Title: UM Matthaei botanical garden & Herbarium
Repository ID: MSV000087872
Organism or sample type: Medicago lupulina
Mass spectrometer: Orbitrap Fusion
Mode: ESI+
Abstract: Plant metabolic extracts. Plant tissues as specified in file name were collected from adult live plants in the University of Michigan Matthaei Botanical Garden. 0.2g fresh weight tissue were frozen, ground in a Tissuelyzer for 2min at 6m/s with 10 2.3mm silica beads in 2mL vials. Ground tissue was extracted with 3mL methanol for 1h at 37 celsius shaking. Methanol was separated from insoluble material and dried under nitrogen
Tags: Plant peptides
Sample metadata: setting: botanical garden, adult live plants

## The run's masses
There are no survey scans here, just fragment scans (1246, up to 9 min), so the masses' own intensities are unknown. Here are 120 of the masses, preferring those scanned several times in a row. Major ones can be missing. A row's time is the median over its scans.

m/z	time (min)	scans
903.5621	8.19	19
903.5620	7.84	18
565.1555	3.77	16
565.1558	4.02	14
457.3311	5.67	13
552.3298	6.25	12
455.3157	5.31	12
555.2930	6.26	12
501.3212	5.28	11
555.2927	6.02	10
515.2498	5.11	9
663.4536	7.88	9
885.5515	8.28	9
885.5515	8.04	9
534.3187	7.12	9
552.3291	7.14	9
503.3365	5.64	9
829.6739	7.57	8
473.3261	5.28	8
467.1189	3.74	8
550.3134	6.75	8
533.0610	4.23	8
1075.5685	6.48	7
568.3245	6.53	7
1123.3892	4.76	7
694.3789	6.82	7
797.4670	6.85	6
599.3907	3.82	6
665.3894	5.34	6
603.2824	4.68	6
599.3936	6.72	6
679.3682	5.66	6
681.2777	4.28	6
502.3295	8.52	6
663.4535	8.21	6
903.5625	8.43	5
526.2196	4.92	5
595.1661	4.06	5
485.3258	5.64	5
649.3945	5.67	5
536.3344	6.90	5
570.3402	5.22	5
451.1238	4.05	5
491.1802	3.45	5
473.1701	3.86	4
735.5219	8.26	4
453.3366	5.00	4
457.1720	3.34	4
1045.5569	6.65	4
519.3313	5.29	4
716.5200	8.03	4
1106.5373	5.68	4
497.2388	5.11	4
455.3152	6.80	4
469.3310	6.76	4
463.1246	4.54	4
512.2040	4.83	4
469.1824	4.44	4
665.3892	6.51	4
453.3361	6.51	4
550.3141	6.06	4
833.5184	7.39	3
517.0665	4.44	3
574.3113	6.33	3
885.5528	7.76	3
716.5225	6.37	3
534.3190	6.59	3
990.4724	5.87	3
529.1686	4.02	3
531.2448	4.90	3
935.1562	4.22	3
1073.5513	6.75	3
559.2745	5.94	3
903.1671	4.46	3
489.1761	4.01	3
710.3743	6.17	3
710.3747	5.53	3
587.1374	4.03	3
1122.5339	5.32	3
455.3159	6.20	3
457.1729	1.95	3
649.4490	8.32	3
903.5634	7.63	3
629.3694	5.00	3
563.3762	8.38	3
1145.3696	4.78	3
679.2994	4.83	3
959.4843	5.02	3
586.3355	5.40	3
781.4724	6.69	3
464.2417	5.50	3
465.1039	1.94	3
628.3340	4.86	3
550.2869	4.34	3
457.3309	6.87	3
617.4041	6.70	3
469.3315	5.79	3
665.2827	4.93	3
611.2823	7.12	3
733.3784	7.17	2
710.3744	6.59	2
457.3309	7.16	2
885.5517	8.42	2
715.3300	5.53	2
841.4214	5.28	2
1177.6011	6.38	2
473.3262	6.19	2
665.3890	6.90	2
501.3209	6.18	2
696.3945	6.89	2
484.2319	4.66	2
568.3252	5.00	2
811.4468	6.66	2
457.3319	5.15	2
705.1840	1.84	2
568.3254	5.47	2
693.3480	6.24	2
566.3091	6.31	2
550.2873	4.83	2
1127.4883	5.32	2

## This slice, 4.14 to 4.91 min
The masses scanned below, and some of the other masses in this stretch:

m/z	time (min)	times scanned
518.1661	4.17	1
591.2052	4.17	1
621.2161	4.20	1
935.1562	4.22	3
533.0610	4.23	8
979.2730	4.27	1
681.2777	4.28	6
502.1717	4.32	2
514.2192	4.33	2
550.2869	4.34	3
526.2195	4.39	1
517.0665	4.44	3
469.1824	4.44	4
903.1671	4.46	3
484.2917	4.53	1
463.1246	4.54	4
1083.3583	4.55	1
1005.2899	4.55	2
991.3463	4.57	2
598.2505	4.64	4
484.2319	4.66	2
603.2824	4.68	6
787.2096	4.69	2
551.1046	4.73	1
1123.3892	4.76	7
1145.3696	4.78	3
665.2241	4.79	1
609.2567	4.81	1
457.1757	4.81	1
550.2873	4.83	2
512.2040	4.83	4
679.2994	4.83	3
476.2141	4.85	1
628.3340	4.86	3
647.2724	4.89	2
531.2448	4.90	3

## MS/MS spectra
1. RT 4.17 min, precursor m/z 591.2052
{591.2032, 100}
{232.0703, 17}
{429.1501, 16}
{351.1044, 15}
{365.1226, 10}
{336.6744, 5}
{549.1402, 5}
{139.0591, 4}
[M+Na]+ of C27H36O13; a weak lead is Citrusin B, COc1cc(C(O)C(CO)Oc2c(OC)cc(C=CCO)cc2OC)ccc1OC1OC(CO)C(O)C(O)C1O or something close to it. Likely class: Lignan glycosides.
Peaks: 232.0703 C11H13NaO4+•; 351.1044 C15H20NaO8+; 591.2032 precursor

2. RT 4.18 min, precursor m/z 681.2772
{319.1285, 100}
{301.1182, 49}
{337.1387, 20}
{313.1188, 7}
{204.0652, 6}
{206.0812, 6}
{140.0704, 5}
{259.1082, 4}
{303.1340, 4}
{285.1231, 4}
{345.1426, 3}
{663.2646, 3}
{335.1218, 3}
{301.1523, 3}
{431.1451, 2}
Formula candidates: C34H41N4O11+, score 0.10.

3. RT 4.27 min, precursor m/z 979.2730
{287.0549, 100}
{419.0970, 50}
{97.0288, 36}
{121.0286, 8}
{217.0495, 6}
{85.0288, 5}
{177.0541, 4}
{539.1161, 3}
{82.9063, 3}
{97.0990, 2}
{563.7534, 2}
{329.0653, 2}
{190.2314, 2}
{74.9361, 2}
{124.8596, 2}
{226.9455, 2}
Ion formula probably C44H51O25+. Likely class: Flavonoids.
Peaks: 85.0288 C4H5O2+; 97.0288 C5H5O2+; 121.0286 C7H5O2+; 177.0541 C10H9O3+; 217.0495 C12H9O4+; 287.0549 C15H11O6+; 419.0970 C20H19O10+

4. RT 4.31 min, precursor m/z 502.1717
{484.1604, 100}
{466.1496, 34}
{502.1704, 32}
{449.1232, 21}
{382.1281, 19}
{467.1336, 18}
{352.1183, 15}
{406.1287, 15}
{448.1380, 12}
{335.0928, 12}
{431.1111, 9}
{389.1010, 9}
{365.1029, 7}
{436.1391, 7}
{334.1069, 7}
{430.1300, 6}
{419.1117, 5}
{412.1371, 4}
Ion formula probably C25H28NO10+.
Peaks: 334.1069 C20H16NO4+; 335.0928 C20H15O5+; 352.1183 C20H18NO5+; 365.1029 C21H17O6+; 382.1281 C21H20NO6+; 389.1010 C23H17O6+; 406.1287 C23H20NO6+; 419.1117 C24H19O7+; 430.1300 C25H20NO6+; 431.1111 C25H19O7+; 436.1391 C24H22NO7+; 448.1380 C25H22NO7+; 449.1232 C25H21O8+; 466.1496 C25H24NO8+; 467.1336 C25H23O9+; 484.1604 C25H26NO9+; 502.1704 precursor

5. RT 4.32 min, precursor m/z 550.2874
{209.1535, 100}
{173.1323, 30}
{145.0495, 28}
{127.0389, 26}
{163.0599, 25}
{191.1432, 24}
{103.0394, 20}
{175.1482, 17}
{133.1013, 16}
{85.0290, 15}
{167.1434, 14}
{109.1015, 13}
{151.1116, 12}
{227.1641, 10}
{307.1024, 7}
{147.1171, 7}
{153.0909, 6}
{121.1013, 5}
Ion C25H44NO12+, likely [M+NH4]+ of C25H40O12; structure open.
Peaks: 85.0290 C4H5O2+; 103.0394 C4H7O3+; 109.1015 C8H13+; 121.1013 C9H13+; 127.0389 C6H7O3+; 133.1013 C10H13+; 145.0495 C6H9O4+; 147.1171 C11H15+; 151.1116 C10H15O+; 153.0909 C9H13O2+; 163.0599 C6H11O5+; 167.1434 C11H19O+; 173.1323 C13H17+; 175.1482 C13H19+; 191.1432 C13H19O+; 209.1535 C13H21O2+; 227.1641 C13H23O3+; 307.1024 C12H19O9+

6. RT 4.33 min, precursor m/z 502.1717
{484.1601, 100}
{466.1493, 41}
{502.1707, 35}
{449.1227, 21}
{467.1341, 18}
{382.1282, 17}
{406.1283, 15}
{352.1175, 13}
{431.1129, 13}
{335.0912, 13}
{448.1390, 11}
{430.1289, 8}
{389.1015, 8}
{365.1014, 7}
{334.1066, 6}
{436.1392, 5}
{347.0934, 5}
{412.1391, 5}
Ion C25H28NO10+, likely [M+H]+ of C25H27NO10; structure open.
Peaks: 334.1066 C20H16NO4+; 335.0912 C20H15O5+; 352.1175 C20H18NO5+; 365.1014 C21H17O6+; 382.1282 C21H20NO6+; 389.1015 C23H17O6+; 406.1283 C23H20NO6+; 412.1391 C22H22NO7+; 430.1289 C25H20NO6+; 431.1129 C25H19O7+; 436.1392 C24H22NO7+; 448.1390 C25H22NO7+; 449.1227 C25H21O8+; 466.1493 C25H24NO8+; 467.1341 C25H23O9+; 484.1601 C25H26NO9+; 502.1707 precursor

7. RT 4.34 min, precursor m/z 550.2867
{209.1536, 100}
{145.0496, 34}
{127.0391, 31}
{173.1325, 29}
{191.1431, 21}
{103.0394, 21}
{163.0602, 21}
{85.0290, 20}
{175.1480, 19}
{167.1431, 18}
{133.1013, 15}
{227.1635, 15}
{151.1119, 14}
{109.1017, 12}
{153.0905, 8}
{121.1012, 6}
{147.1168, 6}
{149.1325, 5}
Ion C25H44NO12+, likely [M+NH4]+ of C25H40O12; structure open.
Peaks: 85.0290 C4H5O2+; 103.0394 C4H7O3+; 109.1017 C8H13+; 121.1012 C9H13+; 127.0391 C6H7O3+; 133.1013 C10H13+; 145.0496 C6H9O4+; 147.1168 C11H15+; 149.1325 C11H17+; 151.1119 C10H15O+; 153.0905 C9H13O2+; 163.0602 C6H11O5+; 167.1431 C11H19O+; 173.1325 C13H17+; 175.1480 C13H19+; 191.1431 C13H19O+; 209.1536 C13H21O2+; 227.1635 C13H23O3+

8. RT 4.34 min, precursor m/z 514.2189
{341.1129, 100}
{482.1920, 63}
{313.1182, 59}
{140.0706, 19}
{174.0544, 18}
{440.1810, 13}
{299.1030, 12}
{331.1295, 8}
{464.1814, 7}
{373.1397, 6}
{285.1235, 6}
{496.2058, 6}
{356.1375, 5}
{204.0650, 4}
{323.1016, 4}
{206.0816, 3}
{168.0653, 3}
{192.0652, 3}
Losses from the precursor: CH4O to 482.1920. Formula candidates: C26H32N3O8+, score 0.23.

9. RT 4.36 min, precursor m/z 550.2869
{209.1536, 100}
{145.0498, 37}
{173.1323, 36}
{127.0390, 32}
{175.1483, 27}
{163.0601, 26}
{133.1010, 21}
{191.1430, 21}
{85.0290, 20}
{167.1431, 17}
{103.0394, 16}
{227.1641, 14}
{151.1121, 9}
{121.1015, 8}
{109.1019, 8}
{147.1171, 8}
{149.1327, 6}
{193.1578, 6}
Ion C25H44NO12+, likely [M+NH4]+ of C25H40O12; structure open.
Peaks: 85.0290 C4H5O2+; 103.0394 C4H7O3+; 109.1019 C8H13+; 121.1015 C9H13+; 127.0390 C6H7O3+; 133.1010 C10H13+; 145.0498 C6H9O4+; 147.1171 C11H15+; 149.1327 C11H17+; 151.1121 C10H15O+; 163.0601 C6H11O5+; 167.1431 C11H19O+; 173.1323 C13H17+; 175.1483 C13H19+; 191.1430 C13H19O+; 209.1536 C13H21O2+; 227.1641 C13H23O3+

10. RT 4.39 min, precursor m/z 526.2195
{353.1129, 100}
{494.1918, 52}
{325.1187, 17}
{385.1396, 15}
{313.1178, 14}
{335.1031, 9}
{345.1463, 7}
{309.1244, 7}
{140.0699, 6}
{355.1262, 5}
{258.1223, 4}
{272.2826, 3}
Ion formula probably C27H32N3O8+.
Peaks: 140.0699 C7H10NO2+; 309.1244 C18H17N2O3+; 313.1178 C17H17N2O4+; 325.1187 C18H17N2O4+; 335.1031 C19H15N2O4+; 345.1463 C18H21N2O5+; 353.1129 C19H17N2O5+; 385.1396 C20H21N2O6+; 494.1918 C26H28N3O7+

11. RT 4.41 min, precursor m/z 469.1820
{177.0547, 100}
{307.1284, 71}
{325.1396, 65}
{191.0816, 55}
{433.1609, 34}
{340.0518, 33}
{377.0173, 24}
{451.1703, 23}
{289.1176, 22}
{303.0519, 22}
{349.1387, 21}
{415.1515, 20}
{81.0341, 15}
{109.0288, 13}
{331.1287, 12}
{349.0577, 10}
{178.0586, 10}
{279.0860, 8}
Ion formula probably C21H29N2O10+. A better scan would help confirm this.
Peaks: 81.0341 C5H5O+; 109.0288 C6H5O2+; 177.0547 C10H9O3+; 191.0816 C10H11N2O2+; 279.0860 C14H15O6+; 289.1176 C15H17N2O4+; 307.1284 C15H19N2O5+; 325.1396 C15H21N2O6+; 331.1287 C17H19N2O5+; 349.1387 C17H21N2O6+; 415.1515 C21H23N2O7+; 433.1609 C21H25N2O8+; 451.1703 C21H27N2O9+

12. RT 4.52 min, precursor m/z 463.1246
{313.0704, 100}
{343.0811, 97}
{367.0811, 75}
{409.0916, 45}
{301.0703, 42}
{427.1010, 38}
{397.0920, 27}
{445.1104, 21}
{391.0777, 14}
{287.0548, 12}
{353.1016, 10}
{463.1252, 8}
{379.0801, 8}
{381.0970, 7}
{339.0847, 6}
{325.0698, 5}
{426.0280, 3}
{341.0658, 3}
Composition C22H23O11+; not identified further. Likely class: Flavonoids.
Peaks: 287.0548 C15H11O6+; 301.0703 C16H13O6+; 313.0704 C17H13O6+; 325.0698 C18H13O6+; 343.0811 C18H15O7+; 353.1016 C20H17O6+; 367.0811 C20H15O7+; 379.0801 C21H15O7+; 381.0970 C21H17O7+; 397.0920 C21H17O8+; 409.0916 C22H17O8+; 427.1010 C22H19O9+; 463.1252 precursor

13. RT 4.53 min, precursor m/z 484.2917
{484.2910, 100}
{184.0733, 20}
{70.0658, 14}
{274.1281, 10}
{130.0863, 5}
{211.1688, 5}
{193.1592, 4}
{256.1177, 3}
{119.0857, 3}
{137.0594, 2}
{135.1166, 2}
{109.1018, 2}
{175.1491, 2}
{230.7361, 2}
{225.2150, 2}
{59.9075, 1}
By mass alone: 135.1166 C10H15+, 119.0857 C9H11+, 109.1018 C8H13+, 70.0658 C4H8N+. Often a marker: 70.0658 (proline immonium); isomers are possible. Formula candidates: C25H42NO8+, score 0.30.

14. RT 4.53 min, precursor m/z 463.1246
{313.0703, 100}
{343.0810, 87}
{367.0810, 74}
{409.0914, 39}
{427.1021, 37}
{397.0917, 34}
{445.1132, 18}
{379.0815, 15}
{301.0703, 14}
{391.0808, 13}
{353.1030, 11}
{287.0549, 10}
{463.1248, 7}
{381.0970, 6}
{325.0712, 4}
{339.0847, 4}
Composition C22H23O11+; not identified further. Likely class: Flavonoids.
Peaks: 287.0549 C15H11O6+; 301.0703 C16H13O6+; 313.0703 C17H13O6+; 325.0712 C18H13O6+; 343.0810 C18H15O7+; 353.1030 C20H17O6+; 367.0810 C20H15O7+; 379.0815 C21H15O7+; 381.0970 C21H17O7+; 391.0808 C22H15O7+; 397.0917 C21H17O8+; 409.0914 C22H17O8+; 427.1021 C22H19O9+; 445.1132 C22H21O10+; 463.1248 precursor

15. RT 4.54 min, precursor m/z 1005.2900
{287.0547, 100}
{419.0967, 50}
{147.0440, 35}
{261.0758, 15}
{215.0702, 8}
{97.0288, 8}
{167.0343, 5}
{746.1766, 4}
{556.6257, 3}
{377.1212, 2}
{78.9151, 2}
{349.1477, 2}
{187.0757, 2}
Ion C46H53O25+, likely [M+H]+ of C46H52O25; structure open. Likely class: Flavonoids.
Peaks: 97.0288 C5H5O2+; 147.0440 C9H7O2+; 167.0343 C8H7O4+; 215.0702 C13H11O3+; 261.0758 C14H13O5+; 287.0547 C15H11O6+; 419.0967 C20H19O10+

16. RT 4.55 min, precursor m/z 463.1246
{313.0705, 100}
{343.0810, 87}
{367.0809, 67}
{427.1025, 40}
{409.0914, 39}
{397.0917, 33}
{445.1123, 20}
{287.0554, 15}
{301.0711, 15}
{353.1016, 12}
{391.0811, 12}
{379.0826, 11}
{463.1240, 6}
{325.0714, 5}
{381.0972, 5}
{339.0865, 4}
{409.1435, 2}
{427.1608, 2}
Composition C22H23O11+; not identified further. Likely class: Flavonoids.
Peaks: 287.0554 C15H11O6+; 301.0711 C16H13O6+; 313.0705 C17H13O6+; 325.0714 C18H13O6+; 343.0810 C18H15O7+; 353.1016 C20H17O6+; 367.0809 C20H15O7+; 379.0826 C21H15O7+; 381.0972 C21H17O7+; 391.0811 C22H15O7+; 397.0917 C21H17O8+; 409.0914 C22H17O8+; 427.1025 C22H19O9+; 445.1123 C22H21O10+; 463.1240 precursor

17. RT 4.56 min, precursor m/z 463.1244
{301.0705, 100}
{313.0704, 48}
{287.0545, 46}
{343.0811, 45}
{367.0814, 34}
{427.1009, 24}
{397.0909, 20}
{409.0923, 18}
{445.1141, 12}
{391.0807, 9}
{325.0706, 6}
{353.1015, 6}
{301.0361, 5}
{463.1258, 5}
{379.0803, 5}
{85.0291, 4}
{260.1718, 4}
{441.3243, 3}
Composition C22H23O11+; not identified further.
Peaks: 287.0545 C15H11O6+; 301.0361 C15H9O7+; 301.0705 C16H13O6+; 313.0704 C17H13O6+; 325.0706 C18H13O6+; 343.0811 C18H15O7+; 353.1015 C20H17O6+; 367.0814 C20H15O7+; 379.0803 C21H15O7+; 391.0807 C22H15O7+; 397.0909 C21H17O8+; 409.0923 C22H17O8+; 427.1009 C22H19O9+; 445.1141 C22H21O10+; 463.1258 precursor

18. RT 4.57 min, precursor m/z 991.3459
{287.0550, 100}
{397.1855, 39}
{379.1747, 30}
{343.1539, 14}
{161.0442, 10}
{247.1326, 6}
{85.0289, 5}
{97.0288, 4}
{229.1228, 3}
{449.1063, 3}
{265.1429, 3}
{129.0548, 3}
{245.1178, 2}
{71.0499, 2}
Ion formula probably C45H60NaO23+. Another ion of the same compound would help confirm this.
Peaks: 85.0289 C4H5O2+; 161.0442 C6H9O5+; 247.1326 C15H19O3+; 287.0550 C15H11O6+

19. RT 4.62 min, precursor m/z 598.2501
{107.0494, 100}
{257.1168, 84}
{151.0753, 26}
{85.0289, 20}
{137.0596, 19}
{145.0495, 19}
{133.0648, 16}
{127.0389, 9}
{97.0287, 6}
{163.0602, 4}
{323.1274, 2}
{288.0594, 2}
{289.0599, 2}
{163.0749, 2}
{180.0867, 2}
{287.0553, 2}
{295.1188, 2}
Ion C28H40NO13+, likely [M+NH4]+ of C28H36O13; structure open.
Peaks: 85.0289 C4H5O2+; 97.0287 C5H5O2+; 107.0494 C7H7O+; 127.0389 C6H7O3+; 133.0648 C9H9O+; 137.0596 C8H9O2+; 145.0495 C6H9O4+; 151.0753 C9H11O2+; 163.0602 C6H11O5+; 257.1168 C16H17O3+

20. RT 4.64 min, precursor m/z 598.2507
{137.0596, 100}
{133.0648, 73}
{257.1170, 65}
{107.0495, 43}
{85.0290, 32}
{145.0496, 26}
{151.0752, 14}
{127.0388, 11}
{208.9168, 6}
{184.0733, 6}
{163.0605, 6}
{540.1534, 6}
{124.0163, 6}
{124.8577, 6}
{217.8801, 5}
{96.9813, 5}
Ion C28H40NO13+, likely [M+NH4]+ of C28H36O13; structure open.
Peaks: 85.0290 C4H5O2+; 107.0495 C7H7O+; 127.0388 C6H7O3+; 133.0648 C9H9O+; 137.0596 C8H9O2+; 145.0496 C6H9O4+; 151.0752 C9H11O2+; 163.0605 C6H11O5+; 257.1170 C16H17O3+

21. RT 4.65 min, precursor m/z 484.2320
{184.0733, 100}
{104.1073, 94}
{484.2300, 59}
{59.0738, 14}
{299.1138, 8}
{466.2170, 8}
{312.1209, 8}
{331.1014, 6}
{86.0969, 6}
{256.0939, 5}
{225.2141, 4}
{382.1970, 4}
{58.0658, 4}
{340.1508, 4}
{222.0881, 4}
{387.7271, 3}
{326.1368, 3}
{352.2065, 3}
Ion C20H39NO10P+, likely [M+H]+ of C20H38NO10P; structure open. Likely class: Glycerophospholipids.
Structure candidates for C20H38NO10P [M+H]+, most likely first: 0.04 CCCCCC(=O)OCC(COP(=O)([O-])OCC[N+](C)(C)C)OC(=O)CCCCC(=O)O (in silico); 0.04 CCCCCCC(=O)OCC(COP(=O)([O-])OCC[N+](C)(C)C)OC(=O)CCCC(=O)O (in silico); 0.03 CCCCCC(=O)OC(COC(=O)CCCCC(=O)O)COP(=O)([O-])OCC[N+](C)(C)C (in silico); 0.89 not listed
Peaks: 58.0658 C3H8N+; 86.0969 C5H12N+; 104.1073 C5H14NO+; 184.0733 C5H15NO4P+; 256.0939 C8H19NO6P+; 312.1209 C11H23NO7P+; 340.1508 C13H27NO7P+; 484.2300 precursor

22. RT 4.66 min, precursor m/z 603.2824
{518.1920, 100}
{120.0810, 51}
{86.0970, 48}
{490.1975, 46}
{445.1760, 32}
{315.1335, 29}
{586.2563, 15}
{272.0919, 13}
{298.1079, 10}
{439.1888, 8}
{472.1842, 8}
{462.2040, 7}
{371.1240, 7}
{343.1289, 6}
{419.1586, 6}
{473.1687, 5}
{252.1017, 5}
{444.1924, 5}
Ion C33H39N4O7+, likely [M+H]+ of C33H38N4O7; structure open.
Peaks: 86.0970 C5H12N+; 120.0810 C8H10N+; 252.1017 C16H14NO2+; 272.0919 C15H14NO4+; 298.1079 C17H16NO4+; 315.1335 C17H19N2O4+; 343.1289 C18H19N2O5+; 371.1240 C19H19N2O6+; 419.1586 C19H23N4O7+; 439.1888 C24H27N2O6+; 444.1924 C26H26N3O4+; 445.1760 C26H25N2O5+; 462.2040 C26H28N3O5+; 490.1975 C27H28N3O6+; 518.1920 C28H28N3O7+; 586.2563 C33H36N3O7+

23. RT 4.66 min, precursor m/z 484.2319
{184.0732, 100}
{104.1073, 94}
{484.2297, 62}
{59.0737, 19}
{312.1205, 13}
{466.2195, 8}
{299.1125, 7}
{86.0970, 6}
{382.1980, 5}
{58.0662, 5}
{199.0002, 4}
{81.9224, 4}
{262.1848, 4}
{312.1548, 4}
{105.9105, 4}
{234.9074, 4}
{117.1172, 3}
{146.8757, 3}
Ion C20H39NO10P+, likely [M+H]+ of C20H38NO10P; structure open.
Structure candidates for C20H38NO10P [M+H]+, most likely first: 0.04 CCCCCC(=O)OCC(COP(=O)([O-])OCC[N+](C)(C)C)OC(=O)CCCCC(=O)O (in silico); 0.04 CCCCCCC(=O)OCC(COP(=O)([O-])OCC[N+](C)(C)C)OC(=O)CCCC(=O)O (in silico); 0.03 CCCCCC(=O)OC(COC(=O)CCCCC(=O)O)COP(=O)([O-])OCC[N+](C)(C)C (in silico); 0.89 not listed
Peaks: 58.0662 C3H8N+; 86.0970 C5H12N+; 104.1073 C5H14NO+; 184.0732 C5H15NO4P+; 199.0002 C4H8O7P+; 312.1205 C11H23NO7P+; 382.1980 C16H33NO7P+; 466.2195 C20H37NO9P+; 484.2297 precursor

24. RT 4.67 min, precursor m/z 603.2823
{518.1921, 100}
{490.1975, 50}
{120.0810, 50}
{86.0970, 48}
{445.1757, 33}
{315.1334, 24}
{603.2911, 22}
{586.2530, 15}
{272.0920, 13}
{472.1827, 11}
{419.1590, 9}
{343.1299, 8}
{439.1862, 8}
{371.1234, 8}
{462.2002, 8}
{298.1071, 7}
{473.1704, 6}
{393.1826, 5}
Ion C33H39N4O7+, likely [M+H]+ of C33H38N4O7; structure open. Likely class: Carboxylic acids and derivatives.
Peaks: 86.0970 C5H12N+; 120.0810 C8H10N+; 272.0920 C15H14NO4+; 298.1071 C17H16NO4+; 315.1334 C17H19N2O4+; 343.1299 C18H19N2O5+; 371.1234 C19H19N2O6+; 393.1826 C23H25N2O4+; 439.1862 C24H27N2O6+; 445.1757 C26H25N2O5+; 473.1704 C27H25N2O6+; 490.1975 C27H28N3O6+; 518.1921 C28H28N3O7+; 586.2530 C33H36N3O7+

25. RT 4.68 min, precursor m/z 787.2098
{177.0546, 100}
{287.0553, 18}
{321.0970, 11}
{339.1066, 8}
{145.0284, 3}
Ion C37H39O19+, likely [M+H]+ of C37H38O19; structure open. Likely class: Flavonoids.
Structure candidates for C37H38O19 [M+H]+, most likely first: 0.09 COc1cc(C=CC(=O)OCC2OC(OC3C(Oc4c(-c5ccc(O)cc5)oc5cc(O)cc(O)c5c4=O)OC(CO)C(O)C3O)C(O)C(O)C2O)ccc1O; 0.05 COc1cc(C=CC(=O)OCC2OC(Oc3c(-c4ccc(O)cc4)oc4cc(OC5OC(CO)C(O)C(O)C5O)cc(O)c4c3=O)C(O)C(O)C2O)ccc1O; 0.05 COc1cc(C=CC(=O)OC2C(Oc3cc(O)c4c(=O)c(OC5OC(CO)C(O)C(O)C5O)c(-c5ccc(O)cc5)oc4c3)OC(CO)C(O)C2O)ccc1O; 0.04 Allivictoside F, COc1cc(C=CC(=O)OC2C(Oc3c(-c4ccc(O)cc4)oc4cc(OC5OC(CO)C(O)C(O)C5O)cc(O)c4c3=O)OC(CO)C(O)C2O)ccc1O; 0.77 not listed
Peaks: 177.0546 C10H9O3+; 287.0553 C15H11O6+; 321.0970 C16H17O7+; 339.1066 C16H19O8+

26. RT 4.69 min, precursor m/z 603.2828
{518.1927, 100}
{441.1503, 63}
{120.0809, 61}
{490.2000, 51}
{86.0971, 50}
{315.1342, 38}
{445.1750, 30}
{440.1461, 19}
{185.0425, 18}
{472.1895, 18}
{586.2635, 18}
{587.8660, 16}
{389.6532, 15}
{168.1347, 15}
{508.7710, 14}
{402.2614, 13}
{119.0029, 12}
Ion C33H39N4O7+, likely [M+H]+ of C33H38N4O7; structure open. Likely class: Carboxylic acids and derivatives.
Peaks: 86.0971 C5H12N+; 120.0809 C8H10N+; 185.0425 C6H7N3O4+•; 315.1342 C17H19N2O4+; 440.1461 C22H22N3O7+; 441.1503 C31H21O3+; 518.1927 C28H28N3O7+

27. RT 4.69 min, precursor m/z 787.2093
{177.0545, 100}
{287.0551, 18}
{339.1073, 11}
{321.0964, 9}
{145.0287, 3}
Ion C37H39O19+, likely [M+H]+ of C37H38O19; structure open.
Structure candidates for C37H38O19 [M+H]+, most likely first: 0.09 COc1cc(C=CC(=O)OCC2OC(OC3C(Oc4c(-c5ccc(O)cc5)oc5cc(O)cc(O)c5c4=O)OC(CO)C(O)C3O)C(O)C(O)C2O)ccc1O; 0.05 COc1cc(C=CC(=O)OCC2OC(Oc3c(-c4ccc(O)cc4)oc4cc(OC5OC(CO)C(O)C(O)C5O)cc(O)c4c3=O)C(O)C(O)C2O)ccc1O; 0.05 COc1cc(C=CC(=O)OC2C(Oc3cc(O)c4c(=O)c(OC5OC(CO)C(O)C(O)C5O)c(-c5ccc(O)cc5)oc4c3)OC(CO)C(O)C2O)ccc1O; 0.04 Allivictoside F, COc1cc(C=CC(=O)OC2C(Oc3c(-c4ccc(O)cc4)oc4cc(OC5OC(CO)C(O)C(O)C5O)cc(O)c4c3=O)OC(CO)C(O)C2O)ccc1O; 0.77 not listed
Peaks: 177.0545 C10H9O3+; 287.0551 C15H11O6+; 321.0964 C16H17O7+; 339.1073 C16H19O8+

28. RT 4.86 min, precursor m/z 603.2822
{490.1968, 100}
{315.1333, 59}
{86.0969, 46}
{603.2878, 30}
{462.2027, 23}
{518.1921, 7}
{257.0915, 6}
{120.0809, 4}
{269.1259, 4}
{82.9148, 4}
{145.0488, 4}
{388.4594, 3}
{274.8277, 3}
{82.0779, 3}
Ion C33H39N4O7+, likely [M+H]+ of C33H38N4O7; structure open. Likely class: Carboxylic acids and derivatives.
Peaks: 86.0969 C5H12N+; 120.0809 C8H10N+; 257.0915 C14H13N2O3+; 315.1333 C17H19N2O4+; 462.2027 C26H28N3O5+; 490.1968 C27H28N3O6+; 518.1921 C28H28N3O7+; 603.2878 precursor

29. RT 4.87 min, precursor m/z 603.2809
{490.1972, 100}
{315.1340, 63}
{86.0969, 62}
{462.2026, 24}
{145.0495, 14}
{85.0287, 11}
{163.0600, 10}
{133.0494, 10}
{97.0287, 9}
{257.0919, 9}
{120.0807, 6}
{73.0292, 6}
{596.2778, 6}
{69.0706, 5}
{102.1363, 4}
Ion C33H39N4O7+, likely [M+H]+ of C33H38N4O7; structure open. Likely class: Carboxylic acids and derivatives.
Peaks: 69.0706 C5H9+; 73.0292 C3H5O2+; 85.0287 C4H5O2+; 86.0969 C5H12N+; 97.0287 C5H5O2+; 120.0807 C8H10N+; 133.0494 C5H9O4+; 145.0495 C6H9O4+; 163.0600 C6H11O5+; 257.0919 C14H13N2O3+; 315.1340 C17H19N2O4+; 462.2026 C26H28N3O5+; 490.1972 C27H28N3O6+

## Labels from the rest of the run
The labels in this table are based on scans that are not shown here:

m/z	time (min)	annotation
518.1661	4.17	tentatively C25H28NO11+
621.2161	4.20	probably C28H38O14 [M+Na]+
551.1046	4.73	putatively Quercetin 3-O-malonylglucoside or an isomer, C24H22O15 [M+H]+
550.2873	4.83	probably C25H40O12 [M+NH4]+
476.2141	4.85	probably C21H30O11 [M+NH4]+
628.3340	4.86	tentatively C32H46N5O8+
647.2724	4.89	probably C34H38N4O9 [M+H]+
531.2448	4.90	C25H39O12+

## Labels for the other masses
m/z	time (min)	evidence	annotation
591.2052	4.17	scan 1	tentatively Citrusin B or an isomer, C27H36O13 [M+Na]+
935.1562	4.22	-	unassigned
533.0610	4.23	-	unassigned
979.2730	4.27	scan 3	tentatively C44H51O25+
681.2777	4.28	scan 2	unassigned
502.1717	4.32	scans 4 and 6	probably C25H27NO10 [M+H]+
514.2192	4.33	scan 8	unassigned
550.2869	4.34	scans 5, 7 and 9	probably C25H40O12 [M+NH4]+
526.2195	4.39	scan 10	tentatively C27H32N3O8+
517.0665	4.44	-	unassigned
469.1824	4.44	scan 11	tentatively C21H29N2O10+
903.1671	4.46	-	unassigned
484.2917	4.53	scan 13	unassigned
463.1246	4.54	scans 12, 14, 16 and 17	C22H23O11+
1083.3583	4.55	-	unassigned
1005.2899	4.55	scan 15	probably C46H52O25 [M+H]+
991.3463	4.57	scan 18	tentatively C45H60NaO23+
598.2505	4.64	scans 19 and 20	probably C28H36O13 [M+NH4]+
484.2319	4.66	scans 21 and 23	probably C20H38NO10P [M+H]+
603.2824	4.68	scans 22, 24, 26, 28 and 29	probably C33H38N4O7 [M+H]+
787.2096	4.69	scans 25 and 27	probably C37H38O19 [M+H]+
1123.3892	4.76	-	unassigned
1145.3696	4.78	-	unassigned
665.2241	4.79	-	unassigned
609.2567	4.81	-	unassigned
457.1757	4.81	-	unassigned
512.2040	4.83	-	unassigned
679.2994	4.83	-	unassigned